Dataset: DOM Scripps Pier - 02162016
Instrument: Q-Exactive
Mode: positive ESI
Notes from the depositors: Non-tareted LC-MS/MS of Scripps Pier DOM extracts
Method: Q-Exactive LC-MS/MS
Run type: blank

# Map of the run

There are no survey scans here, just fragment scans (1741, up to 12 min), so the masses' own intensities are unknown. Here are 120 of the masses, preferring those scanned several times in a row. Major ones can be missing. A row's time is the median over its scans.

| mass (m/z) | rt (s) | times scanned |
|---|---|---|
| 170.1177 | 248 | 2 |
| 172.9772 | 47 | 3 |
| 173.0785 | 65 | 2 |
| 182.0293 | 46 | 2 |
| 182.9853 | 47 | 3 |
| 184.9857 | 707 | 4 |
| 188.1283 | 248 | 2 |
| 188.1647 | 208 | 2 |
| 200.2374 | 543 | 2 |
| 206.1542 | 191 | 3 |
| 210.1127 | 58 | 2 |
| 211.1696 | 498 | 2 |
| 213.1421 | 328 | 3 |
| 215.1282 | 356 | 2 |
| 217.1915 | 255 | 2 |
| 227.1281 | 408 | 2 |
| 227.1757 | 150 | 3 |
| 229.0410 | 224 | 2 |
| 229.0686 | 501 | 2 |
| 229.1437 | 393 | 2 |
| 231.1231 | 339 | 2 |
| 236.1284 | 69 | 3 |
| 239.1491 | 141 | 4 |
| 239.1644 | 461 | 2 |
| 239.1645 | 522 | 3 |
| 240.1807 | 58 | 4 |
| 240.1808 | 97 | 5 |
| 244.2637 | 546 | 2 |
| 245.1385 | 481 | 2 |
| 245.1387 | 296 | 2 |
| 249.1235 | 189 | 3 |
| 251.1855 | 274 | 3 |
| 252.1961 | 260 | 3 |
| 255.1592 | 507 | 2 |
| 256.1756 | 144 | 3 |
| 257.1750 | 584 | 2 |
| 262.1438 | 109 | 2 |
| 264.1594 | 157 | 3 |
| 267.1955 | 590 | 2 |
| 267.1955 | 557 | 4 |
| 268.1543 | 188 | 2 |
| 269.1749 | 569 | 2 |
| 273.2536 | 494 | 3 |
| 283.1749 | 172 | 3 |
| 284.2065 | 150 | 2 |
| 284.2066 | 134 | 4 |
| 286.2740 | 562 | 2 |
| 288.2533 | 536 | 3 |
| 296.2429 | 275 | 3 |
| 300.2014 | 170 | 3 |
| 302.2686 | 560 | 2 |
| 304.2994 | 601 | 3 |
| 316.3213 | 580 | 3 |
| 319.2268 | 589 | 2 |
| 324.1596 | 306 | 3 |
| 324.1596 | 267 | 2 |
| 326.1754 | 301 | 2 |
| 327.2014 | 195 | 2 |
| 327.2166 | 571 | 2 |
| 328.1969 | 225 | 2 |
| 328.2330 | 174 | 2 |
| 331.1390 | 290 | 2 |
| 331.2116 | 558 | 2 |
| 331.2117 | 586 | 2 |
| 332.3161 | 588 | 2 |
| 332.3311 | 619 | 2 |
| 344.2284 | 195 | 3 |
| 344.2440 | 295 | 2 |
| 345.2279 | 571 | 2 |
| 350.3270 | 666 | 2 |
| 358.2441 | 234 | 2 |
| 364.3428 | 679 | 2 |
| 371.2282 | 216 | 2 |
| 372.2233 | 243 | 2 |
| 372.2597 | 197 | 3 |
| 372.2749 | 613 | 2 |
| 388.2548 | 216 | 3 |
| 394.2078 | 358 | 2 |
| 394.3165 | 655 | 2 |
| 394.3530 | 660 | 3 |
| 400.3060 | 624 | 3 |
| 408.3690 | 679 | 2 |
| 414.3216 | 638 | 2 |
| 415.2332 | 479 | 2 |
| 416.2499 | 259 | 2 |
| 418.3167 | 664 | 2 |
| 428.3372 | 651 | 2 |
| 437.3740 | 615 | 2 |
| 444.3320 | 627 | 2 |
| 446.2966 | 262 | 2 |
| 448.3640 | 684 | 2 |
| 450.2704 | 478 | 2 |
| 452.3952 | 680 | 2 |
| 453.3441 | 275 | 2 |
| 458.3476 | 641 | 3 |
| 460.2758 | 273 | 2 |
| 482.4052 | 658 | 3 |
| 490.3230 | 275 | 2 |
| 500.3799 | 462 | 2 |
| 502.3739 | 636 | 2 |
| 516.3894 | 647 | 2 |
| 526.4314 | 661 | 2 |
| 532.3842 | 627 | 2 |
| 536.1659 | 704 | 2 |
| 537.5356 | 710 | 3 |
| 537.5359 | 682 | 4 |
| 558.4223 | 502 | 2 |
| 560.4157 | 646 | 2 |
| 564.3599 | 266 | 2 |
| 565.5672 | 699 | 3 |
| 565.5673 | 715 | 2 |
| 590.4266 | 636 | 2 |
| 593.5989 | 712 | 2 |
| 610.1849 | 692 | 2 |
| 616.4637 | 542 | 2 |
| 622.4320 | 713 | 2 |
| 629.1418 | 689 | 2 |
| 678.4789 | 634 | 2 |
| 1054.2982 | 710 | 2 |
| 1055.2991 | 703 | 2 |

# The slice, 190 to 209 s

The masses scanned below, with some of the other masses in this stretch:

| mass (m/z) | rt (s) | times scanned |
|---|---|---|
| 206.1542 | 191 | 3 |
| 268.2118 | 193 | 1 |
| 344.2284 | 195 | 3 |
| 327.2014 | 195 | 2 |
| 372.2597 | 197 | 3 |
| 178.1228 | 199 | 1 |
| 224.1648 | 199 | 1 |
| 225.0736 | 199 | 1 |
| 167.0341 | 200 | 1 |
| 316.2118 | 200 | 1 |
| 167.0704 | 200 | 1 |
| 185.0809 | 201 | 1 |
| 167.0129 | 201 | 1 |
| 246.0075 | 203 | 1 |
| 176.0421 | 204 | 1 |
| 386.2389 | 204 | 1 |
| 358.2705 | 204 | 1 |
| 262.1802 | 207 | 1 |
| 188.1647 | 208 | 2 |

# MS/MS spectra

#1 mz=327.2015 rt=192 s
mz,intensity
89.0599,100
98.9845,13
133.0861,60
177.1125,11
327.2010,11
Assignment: Composition C14H31O8+; not identified further. Likely class: Organooxygen compounds.
Annotated peaks: 89.0599 C4H9O2+ | 133.0861 C6H13O3+ (loss of C8H18O5) | 177.1125 C8H17O4+ (loss of C6H14O4) | 327.2010 precursor

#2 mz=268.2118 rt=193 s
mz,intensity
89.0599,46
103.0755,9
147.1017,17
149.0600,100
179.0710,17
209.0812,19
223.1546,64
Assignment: Ion formula probably C12H30NO5+. This spectrum alone may not be enough to confirm it.

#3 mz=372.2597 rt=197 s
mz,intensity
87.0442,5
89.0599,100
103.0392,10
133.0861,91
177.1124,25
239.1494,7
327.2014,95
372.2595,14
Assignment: Likely formula C16H34O8 ([M+NH4]+, ion C16H38NO8+). Likely class: Organooxygen compounds.
Annotated peaks: 87.0442 C4H7O2+ | 89.0599 C4H9O2+ | 103.0392 C4H7O3+ | 133.0861 C6H13O3+ | 177.1124 C8H17O4+ | 239.1494 C10H23O6+ (loss of C6H15NO2) | 327.2014 C14H31O8+ (loss of C2H7N) | 372.2595 precursor
Candidates for C16H34O8 [M+NH4]+, with the chance of each: CCOCCOCCOCCOCCOCCOCCOCCO: 20% | something else: 80%

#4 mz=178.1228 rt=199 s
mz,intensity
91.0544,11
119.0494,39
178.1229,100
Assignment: Composition C11H16NO+; not identified further.
Annotated peaks: 91.0544 C7H7+ (loss of C4H9NO) | 119.0494 C8H7O+ (loss of C3H9N) | 178.1229 precursor

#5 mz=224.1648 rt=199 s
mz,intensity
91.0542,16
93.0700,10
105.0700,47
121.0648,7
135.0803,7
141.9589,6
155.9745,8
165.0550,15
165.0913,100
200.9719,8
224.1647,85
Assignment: Composition C13H22NO2+; not identified further.
Annotated peaks: 91.0542 C7H7+ (loss of C6H15NO2) | 93.0700 C7H9+ (loss of C6H13NO2) | 105.0700 C8H9+ (loss of C5H13NO2) | 121.0648 C8H9O+ (loss of C5H13NO) | 135.0803 C9H11O+ (loss of C4H11NO) | 165.0913 C10H13O2+ (loss of C3H9N) | 224.1647 precursor

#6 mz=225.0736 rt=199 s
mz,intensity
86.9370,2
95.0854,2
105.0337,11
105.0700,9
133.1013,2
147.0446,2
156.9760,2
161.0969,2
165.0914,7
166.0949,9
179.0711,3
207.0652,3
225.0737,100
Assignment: Ion formula probably C9H14NaO5+. This spectrum alone may not be enough to confirm it.

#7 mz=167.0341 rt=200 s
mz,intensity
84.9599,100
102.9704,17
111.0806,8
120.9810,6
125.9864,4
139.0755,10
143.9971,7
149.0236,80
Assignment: Likely formula C8H6O4 ([M+H]+, ion C8H7O4+). Some main peaks are unassigned, so the spectrum may be mixed.

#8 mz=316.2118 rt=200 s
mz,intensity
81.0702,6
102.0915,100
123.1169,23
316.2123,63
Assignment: Likely formula C16H29NO5 ([M+H]+, ion C16H30NO5+). Likely class: Fatty Acyls.
Annotated peaks: 81.0702 C6H9+ | 102.0915 C5H12NO+ | 123.1169 C9H15+ (loss of C7H15NO5) | 316.2123 precursor
Candidates for C16H29NO5 [M+H]+, with the chance of each: COC(=O)CCC(=O)OCCN1C(C)(C)CC(O)CC1(C)C: 11% | CC1(C)CC(OC(=O)CCCC(=O)O)CC(C)(C)N1CCO (in silico): 3% | COC(=O)CCC(=O)OC1CC(C)(C)N(CCO)C(C)(C)C1 (in silico): 3% | something else: 83%

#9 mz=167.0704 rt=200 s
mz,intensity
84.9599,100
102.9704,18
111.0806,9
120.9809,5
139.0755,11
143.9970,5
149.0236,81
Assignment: Ion formula probably C9H11O3+. This spectrum alone may not be enough to confirm it. Some main peaks are unassigned, so the spectrum may be mixed.

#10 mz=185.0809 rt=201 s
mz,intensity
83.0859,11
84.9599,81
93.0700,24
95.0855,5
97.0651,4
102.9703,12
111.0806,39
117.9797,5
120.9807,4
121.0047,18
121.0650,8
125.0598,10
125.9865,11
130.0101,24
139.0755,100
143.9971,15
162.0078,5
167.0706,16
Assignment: Ion formula probably C9H13O4+. This spectrum alone may not be enough to confirm it.
Annotated peaks: 83.0859 C6H11+ (loss of C3H2O4) | 93.0700 C7H9+ (loss of C2H4O4) | 95.0855 C7H11+ (loss of C2H2O4) | 97.0651 C6H9O+ (loss of C3H4O3) | 111.0806 C7H11O+ (loss of C2H2O3) | 121.0650 C8H9O+ (loss of CH2O2 + H2O) | 125.0598 C7H9O2+ (loss of C2H4O2) | 139.0755 C8H11O2+ (loss of CH2O2) | 167.0706 C9H11O3+ (loss of H2O)

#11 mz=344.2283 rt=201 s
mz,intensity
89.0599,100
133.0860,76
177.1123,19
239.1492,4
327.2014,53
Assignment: Best structure, with high confidence: heptaethylene glycol, OCCOCCOCCOCCOCCOCCOCCO (C14H30O8, [M+NH4]+). Likely class: Organooxygen compounds.
Annotated peaks: 89.0599 C4H9O2+ | 133.0860 C6H13O3+ | 177.1123 C8H17O4+ | 239.1492 C10H23O6+ (loss of C4H11NO2) | 327.2014 C14H31O8+ (loss of NH3)
Candidates for C14H30O8 [M+NH4]+, with the chance of each: heptaethylene glycol, OCCOCCOCCOCCOCCOCCOCCO: 96% | something else: 4%

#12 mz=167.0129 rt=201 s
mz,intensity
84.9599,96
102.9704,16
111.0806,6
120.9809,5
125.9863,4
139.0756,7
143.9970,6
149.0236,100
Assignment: Likely inorganic or metal-containing ion. This scan alone may not settle the call.

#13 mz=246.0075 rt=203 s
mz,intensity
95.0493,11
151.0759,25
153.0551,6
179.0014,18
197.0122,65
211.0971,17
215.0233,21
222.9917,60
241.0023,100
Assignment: Small ions: 95.0493 C6H7O+. Formula: undetermined. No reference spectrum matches.

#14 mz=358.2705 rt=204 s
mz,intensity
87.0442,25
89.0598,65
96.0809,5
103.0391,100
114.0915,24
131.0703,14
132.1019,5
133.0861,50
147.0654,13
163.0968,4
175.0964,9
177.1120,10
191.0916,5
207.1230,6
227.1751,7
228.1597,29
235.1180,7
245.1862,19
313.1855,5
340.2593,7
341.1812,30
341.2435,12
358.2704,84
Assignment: [M+H]+ of C18H35N3O4; best candidate, uncertain: 6-[6-(6-aminohexanoylamino)hexanoylamino]hexanoic acid, NCCCCCC(=O)NCCCCCC(=O)NCCCCCC(=O)O.
Annotated peaks: 87.0442 C4H7O2+ | 96.0809 C6H10N+ | 103.0391 C4H7O3+ | 114.0915 C6H12NO+ | 131.0703 C6H11O3+ | 132.1019 C6H14NO2+ | 147.0654 C6H11O4+ | 163.0968 C7H15O4+ (loss of C11H21N3) | 175.0964 C8H15O4+ (loss of C10H21N3) | 227.1751 C12H23N2O2+ (loss of C6H13NO2) | 228.1597 C12H22NO3+ (loss of C6H14N2O) | 245.1862 C12H25N2O3+ (loss of C6H11NO) | 340.2593 C18H34N3O3+ (loss of H2O) | 341.2435 C18H33N2O4+ (loss of NH3) | 358.2704 precursor
Candidates for C18H35N3O4 [M+H]+, with the chance of each: 6-[6-(6-aminohexanoylamino)hexanoylamino]hexanoic acid, NCCCCCC(=O)NCCCCCC(=O)NCCCCCC(=O)O: 51% | something else: 49%

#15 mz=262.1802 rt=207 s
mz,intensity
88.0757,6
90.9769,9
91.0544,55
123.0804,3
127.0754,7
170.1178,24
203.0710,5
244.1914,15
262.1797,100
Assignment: Likely formula C16H24NO2 ([M]+, ion C16H24NO2+).
Annotated peaks: 88.0757 C4H10NO+ (loss of C12H14O) | 91.0544 C7H7+ (loss of C9H17NO2) | 123.0804 C8H11O+ (loss of C8H13NO) | 127.0754 C7H11O2+ (loss of C9H13N) | 170.1178 C9H16NO2+ (loss of C7H8) | 262.1797 precursor

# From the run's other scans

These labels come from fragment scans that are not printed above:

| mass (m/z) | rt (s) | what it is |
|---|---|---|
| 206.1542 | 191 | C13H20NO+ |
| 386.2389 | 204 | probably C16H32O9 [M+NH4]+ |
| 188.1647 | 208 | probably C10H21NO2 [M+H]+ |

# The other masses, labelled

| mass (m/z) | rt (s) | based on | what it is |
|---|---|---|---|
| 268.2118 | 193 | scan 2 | tentatively C12H30NO5+ |
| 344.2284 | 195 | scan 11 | heptaethylene glycol, C14H30O8 [M+NH4]+, usually a lab contaminant |
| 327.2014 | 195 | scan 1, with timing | probably [M+H]+ of the molecule that gives 344.2284 (heptaethylene glycol), usually a lab contaminant |
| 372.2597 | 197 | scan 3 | probably C16H34O8 [M+NH4]+, in a PEG-type series, so probably a contaminant |
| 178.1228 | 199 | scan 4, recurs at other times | C11H16NO+ (perhaps background, or a peak's tail) |
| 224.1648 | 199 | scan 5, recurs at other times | C13H22NO2+ (perhaps background, or a peak's tail) |
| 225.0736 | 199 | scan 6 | tentatively C9H14NaO5+ |
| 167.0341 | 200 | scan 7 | probably C8H6O4 [M+H]+ (the spectrum may be mixed) |
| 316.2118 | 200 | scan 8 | probably C16H29NO5 [M+H]+ |
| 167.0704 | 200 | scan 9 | tentatively C9H11O3+ (the spectrum may be mixed) |
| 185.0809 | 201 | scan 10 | tentatively C9H13O4+ |
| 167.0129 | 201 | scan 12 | probably an inorganic or metal-containing ion |
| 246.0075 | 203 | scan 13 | unassigned |
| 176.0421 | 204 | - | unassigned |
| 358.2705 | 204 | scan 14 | tentatively 6-[6-(6-aminohexanoylamino)hexanoylamino]hexanoic acid, C18H35N3O4 [M+H]+, usually a lab contaminant |
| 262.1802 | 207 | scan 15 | probably C16H24NO2 [M]+ |

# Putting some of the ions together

- At 195 s, 2 masses probably come from one molecule, heptaethylene glycol (C14H30O8), usually a lab contaminant: 344.2284 [M+NH4]+ and 327.2014 [M+H]+.